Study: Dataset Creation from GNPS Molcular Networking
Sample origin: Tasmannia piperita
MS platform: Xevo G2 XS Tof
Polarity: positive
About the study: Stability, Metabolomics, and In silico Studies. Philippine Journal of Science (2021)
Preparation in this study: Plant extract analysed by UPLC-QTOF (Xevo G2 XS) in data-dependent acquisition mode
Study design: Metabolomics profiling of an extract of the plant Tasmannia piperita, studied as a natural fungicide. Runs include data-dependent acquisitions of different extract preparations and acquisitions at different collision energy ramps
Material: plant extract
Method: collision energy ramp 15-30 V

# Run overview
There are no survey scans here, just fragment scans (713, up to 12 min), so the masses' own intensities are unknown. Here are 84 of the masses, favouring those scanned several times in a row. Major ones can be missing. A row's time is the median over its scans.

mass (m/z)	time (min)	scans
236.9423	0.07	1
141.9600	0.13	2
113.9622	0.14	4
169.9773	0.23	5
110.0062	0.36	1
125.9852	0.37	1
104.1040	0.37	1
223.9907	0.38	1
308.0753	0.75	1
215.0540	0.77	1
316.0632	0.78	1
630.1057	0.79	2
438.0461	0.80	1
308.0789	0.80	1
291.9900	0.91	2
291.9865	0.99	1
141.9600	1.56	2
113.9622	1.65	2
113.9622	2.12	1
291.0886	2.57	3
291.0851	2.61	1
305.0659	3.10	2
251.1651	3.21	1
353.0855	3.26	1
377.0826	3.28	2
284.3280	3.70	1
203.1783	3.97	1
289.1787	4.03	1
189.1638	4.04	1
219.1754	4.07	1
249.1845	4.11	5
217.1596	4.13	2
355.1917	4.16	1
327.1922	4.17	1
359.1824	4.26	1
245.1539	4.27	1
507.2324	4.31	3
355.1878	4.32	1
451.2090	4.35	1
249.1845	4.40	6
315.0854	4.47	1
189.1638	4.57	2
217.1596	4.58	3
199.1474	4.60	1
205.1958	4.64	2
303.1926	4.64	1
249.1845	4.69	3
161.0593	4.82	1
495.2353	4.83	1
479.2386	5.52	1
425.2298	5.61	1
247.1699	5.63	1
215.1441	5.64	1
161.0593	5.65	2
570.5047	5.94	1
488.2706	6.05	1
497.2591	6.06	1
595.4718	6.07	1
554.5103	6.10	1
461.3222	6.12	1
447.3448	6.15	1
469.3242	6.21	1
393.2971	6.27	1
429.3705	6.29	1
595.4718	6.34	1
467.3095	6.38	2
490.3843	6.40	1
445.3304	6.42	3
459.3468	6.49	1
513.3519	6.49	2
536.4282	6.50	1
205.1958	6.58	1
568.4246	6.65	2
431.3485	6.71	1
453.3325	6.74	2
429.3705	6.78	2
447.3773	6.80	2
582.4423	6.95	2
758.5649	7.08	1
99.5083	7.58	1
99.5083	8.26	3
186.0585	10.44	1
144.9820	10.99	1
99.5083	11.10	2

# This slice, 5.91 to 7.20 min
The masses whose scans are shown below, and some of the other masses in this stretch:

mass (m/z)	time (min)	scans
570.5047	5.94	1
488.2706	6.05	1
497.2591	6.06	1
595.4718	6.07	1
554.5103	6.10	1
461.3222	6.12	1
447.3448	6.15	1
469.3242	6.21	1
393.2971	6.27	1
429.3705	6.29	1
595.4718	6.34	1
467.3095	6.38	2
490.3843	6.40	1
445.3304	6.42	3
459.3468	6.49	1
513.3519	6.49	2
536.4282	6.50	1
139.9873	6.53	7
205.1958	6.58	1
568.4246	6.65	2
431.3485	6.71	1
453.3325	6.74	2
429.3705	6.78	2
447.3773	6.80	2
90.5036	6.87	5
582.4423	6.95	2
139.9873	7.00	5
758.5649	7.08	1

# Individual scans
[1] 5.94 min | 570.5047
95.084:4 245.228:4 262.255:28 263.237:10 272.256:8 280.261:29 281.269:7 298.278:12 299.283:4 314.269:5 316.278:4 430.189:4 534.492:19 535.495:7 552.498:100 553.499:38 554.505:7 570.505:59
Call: C34H68NO5+; most likely C34H67NO5 as [M+H]+. No structure assigned.
Peaks: 245.228 C18H29+ | 262.255 C18H32N+ | 263.237 C18H31O+ | 280.261 C18H34NO+ | 314.269 C18H36NO3+ | 534.492 C34H64NO3+ | 552.498 C34H66NO4+ | 570.505 C34H68NO5+ (precursor)

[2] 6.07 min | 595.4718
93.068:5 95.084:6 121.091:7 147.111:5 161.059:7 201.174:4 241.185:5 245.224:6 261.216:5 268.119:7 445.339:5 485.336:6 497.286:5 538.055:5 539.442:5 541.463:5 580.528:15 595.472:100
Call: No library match. No confident formula.

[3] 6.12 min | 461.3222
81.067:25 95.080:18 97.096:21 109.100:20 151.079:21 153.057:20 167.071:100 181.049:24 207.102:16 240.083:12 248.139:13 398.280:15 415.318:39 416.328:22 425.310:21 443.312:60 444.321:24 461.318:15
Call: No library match. No confident formula. Mass differences fit H2O to 443.312, CH2O2 to 415.318.

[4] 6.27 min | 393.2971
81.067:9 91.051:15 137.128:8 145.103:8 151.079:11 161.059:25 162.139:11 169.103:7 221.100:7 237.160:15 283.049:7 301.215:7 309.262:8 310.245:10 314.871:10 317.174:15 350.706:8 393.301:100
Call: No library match. No confident formula.

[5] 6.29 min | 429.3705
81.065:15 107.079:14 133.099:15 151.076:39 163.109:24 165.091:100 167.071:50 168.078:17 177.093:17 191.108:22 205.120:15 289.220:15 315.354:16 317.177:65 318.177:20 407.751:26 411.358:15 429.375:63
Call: Tentative composition C29H49O2+. Some main peaks are unassigned, so the spectrum may be mixed.

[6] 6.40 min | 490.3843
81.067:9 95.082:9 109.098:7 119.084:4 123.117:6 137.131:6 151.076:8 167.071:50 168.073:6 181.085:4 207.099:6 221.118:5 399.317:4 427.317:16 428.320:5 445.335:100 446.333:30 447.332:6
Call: C30H52NO4+; most likely C30H48O4 as [M+NH4]+. No structure assigned.
Peaks: 119.084 C9H11+ | 123.117 C9H15+ | 151.076 C9H11O2+ | 167.071 C9H11O3+ | 181.085 C10H13O3+ | 221.118 C13H17O3+ | 445.335 C28H45O4+

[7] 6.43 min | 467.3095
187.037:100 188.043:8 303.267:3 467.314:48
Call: Tentative composition C28H44NaO4+. This ion alone may not settle the call.
Peaks: 187.037 C9H8NaO3+ | 467.314 C28H44NaO4+ (precursor)

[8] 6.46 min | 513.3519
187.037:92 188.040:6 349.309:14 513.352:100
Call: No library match. Candidate ion formulas, none certain: C25H54O8P+, score 0.16.

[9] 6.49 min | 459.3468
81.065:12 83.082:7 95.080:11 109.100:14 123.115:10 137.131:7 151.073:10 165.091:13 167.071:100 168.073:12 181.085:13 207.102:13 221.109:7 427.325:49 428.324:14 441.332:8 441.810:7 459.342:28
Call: Tentative composition C29H47O4+.
Peaks: 109.100 C8H13+ | 165.091 C10H13O2+ | 167.071 C9H11O3+ | 181.085 C10H13O3+ | 207.102 C12H15O3+ | 441.332 C29H45O3+ | 459.342 C29H47O4+ (precursor)

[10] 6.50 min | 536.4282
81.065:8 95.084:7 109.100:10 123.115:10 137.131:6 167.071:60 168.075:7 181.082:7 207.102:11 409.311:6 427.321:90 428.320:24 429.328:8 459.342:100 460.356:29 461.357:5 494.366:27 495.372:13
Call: Tentative composition C32H58NO5+.

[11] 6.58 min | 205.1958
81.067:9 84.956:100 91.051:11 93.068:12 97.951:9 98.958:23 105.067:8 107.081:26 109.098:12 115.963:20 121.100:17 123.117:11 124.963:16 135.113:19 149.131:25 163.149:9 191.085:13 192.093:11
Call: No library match. No confident formula.

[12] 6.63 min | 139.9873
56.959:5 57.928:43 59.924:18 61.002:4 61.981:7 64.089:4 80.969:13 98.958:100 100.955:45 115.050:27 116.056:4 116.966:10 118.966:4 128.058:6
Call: Likely inorganic or metal-containing ion.

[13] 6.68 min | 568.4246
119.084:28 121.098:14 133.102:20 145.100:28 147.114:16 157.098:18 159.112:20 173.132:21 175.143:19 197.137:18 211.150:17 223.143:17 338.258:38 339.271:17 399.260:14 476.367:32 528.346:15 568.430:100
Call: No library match. No confident formula.

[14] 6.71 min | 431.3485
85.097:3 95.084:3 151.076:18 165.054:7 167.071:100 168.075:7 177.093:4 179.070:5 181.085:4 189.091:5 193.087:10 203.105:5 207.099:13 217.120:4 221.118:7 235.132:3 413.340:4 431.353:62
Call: C28H47O3+; most likely C28H46O3 as [M+H]+. No structure assigned.
Possible structures for C28H46O3 [M+H]+ (probability): CC(=CCC1=C(O)C(C)=C(C)C(=O)C1=O)CCCC(C)CCCC(C)CCCC(C)C (0.25) | CC1=C(C)C2=C(CCC(C)(CCCC(C)CCCC(C)CCCC(C)C)O2)C(=O)C1=O (0.19) | 2-hexadecyl-2,7,8-trimethyl-3,4-dihydrochromene-5,6-dione, CCCCCCCCCCCCCCCCC1(C)CCC2=C(O1)C(C)=C(C)C(=O)C2=O (0.03) | not listed (0.53)
Peaks: 151.076 C9H11O2+ | 165.054 C9H9O3+ | 167.071 C9H11O3+ | 179.070 C10H11O3+ | 181.085 C10H13O3+ | 189.091 C12H13O2+ | 193.087 C11H13O3+ | 203.105 C13H15O2+ | 221.118 C13H17O3+ | 431.353 C28H47O3+ (precursor)

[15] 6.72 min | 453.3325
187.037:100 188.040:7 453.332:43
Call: Appears at about the same time as scan 14, and the two masses fit one molecule, C28H46O3, as [M+H]+ there and [M+Na]+ here. That would make the ion C28H46NaO3+.
Peaks: 187.037 C9H8NaO3+ | 453.332 C28H46NaO3+ (precursor)

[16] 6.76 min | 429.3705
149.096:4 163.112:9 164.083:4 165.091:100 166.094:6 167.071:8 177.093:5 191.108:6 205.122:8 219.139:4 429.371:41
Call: Ion formula C29H49O2+; adduct and structure open.
Possible structures for C29H48O2 [M+H]+ (probability): Cc1c(C)c2c(c(C)c1O)CCC(C)(C=CCC(C)CCCC(C)CCCC(C)C)O2 (0.26) | not listed (0.74)
Peaks: 149.096 C10H13O+ | 163.112 C11H15O+ | 165.091 C10H13O2+ | 191.108 C12H15O2+ | 205.122 C13H17O2+ | 429.371 C29H49O2+ (precursor)

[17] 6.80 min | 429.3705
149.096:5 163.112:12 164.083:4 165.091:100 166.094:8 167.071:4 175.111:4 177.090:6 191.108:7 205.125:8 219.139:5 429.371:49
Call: Ion formula C29H49O2+; adduct and structure open. Class: Prenol lipids.
Possible structures for C29H48O2 [M+H]+ (probability): Cc1c(C)c2c(c(C)c1O)CCC(C)(C=CCC(C)CCCC(C)CCCC(C)C)O2 (0.26) | not listed (0.74)
Peaks: 149.096 C10H13O+ | 163.112 C11H15O+ | 165.091 C10H13O2+ | 177.090 C11H13O2+ | 191.108 C12H15O2+ | 219.139 C14H19O2+ | 429.371 C29H49O2+ (precursor)

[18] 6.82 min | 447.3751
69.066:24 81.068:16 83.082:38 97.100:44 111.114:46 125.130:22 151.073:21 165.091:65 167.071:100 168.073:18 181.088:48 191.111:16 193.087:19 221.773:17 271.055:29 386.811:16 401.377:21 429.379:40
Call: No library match. No confident formula.

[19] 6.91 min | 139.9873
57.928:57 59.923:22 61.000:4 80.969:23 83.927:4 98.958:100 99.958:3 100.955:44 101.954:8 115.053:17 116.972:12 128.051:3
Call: Likely inorganic or metal-containing ion.

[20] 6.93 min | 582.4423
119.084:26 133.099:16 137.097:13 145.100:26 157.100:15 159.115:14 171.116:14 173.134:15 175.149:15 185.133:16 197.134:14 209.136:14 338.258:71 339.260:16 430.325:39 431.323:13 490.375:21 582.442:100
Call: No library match. No confident formula.

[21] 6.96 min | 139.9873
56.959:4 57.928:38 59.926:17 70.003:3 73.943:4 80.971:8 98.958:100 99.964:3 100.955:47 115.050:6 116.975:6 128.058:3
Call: Likely inorganic or metal-containing ion.

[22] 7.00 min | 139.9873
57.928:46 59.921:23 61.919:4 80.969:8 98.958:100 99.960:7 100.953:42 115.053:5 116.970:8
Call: Likely inorganic or metal-containing ion.

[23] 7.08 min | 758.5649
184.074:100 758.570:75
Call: C42H81NO8P+; most likely C42H80NO8P as [M+H]+. No structure assigned.
Peaks: 184.074 C5H15NO4P+ | 758.570 C42H81NO8P+ (precursor)

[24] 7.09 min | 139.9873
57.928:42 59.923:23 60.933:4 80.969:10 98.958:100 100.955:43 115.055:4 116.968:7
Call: Likely inorganic or metal-containing ion.

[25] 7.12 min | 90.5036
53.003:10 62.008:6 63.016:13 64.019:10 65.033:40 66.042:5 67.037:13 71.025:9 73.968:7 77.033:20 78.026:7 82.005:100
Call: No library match. No confident formula.

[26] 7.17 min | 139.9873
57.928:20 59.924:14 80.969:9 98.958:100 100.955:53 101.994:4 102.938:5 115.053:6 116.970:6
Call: Likely inorganic or metal-containing ion.

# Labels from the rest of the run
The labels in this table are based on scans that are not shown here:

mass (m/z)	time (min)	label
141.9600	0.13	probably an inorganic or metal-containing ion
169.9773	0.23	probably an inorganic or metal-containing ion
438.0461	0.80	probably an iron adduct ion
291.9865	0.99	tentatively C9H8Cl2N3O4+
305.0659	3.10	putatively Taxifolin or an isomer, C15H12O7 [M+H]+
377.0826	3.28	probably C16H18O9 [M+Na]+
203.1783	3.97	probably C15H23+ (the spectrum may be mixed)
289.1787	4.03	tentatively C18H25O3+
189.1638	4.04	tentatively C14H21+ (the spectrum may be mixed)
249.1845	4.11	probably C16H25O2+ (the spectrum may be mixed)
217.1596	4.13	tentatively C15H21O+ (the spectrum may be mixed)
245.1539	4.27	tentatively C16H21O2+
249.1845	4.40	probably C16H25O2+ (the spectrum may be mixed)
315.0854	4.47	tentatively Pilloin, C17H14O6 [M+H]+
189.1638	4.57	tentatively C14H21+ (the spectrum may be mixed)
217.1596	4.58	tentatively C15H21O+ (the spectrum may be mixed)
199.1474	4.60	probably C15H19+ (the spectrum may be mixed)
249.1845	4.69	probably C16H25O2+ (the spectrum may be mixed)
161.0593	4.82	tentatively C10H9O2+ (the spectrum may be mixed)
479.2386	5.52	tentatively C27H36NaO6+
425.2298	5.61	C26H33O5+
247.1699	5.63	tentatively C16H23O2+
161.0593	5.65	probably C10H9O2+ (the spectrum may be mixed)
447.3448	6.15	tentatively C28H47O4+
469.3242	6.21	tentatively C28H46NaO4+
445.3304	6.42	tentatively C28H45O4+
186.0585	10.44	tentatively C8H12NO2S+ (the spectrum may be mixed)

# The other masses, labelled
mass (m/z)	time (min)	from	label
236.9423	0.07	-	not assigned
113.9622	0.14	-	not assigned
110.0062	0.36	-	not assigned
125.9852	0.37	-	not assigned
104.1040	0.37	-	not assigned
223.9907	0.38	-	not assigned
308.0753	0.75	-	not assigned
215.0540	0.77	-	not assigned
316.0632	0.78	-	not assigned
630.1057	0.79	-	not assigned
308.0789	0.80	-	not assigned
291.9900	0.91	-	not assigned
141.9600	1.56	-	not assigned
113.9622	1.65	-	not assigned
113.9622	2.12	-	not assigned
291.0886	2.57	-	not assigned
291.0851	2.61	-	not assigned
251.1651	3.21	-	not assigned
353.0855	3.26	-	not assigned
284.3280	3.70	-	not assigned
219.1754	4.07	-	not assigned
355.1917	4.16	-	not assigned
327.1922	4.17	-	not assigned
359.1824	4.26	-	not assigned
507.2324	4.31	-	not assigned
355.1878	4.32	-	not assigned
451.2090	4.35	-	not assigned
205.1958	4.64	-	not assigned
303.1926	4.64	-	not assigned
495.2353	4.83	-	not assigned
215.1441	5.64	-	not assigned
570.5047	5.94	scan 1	probably C34H67NO5 [M+H]+
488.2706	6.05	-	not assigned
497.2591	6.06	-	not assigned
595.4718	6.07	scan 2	not assigned
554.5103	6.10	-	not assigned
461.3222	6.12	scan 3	not assigned
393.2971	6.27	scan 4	not assigned
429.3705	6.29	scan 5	tentatively C29H49O2+ (the spectrum may be mixed)
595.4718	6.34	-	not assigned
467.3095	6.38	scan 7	tentatively C28H44NaO4+
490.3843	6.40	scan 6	probably C30H48O4 [M+NH4]+
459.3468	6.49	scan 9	tentatively C29H47O4+
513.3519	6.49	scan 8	not assigned
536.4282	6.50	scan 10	tentatively C32H58NO5+
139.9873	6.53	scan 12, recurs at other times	probably an inorganic or metal-containing ion (perhaps background, or a peak's tail)
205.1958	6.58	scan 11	not assigned
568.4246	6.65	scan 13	not assigned
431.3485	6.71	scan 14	probably C28H46O3 [M+H]+
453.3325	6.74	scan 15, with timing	probably [M+Na]+ of the molecule that gives 431.3485 (C28H46O3)
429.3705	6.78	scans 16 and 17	C29H49O2+
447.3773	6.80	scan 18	not assigned
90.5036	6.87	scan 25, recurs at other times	not assigned (perhaps background, or a peak's tail)
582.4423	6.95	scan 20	not assigned
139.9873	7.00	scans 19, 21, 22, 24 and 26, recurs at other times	probably an inorganic or metal-containing ion (perhaps background, or a peak's tail)
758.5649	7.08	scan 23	probably C42H80NO8P [M+H]+
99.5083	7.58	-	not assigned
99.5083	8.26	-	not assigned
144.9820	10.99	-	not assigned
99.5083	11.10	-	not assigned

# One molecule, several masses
- At 6.71 min, 2 masses probably come from one molecule, C28H46O3: 431.3485 [M+H]+ and 453.3325 [M+Na]+.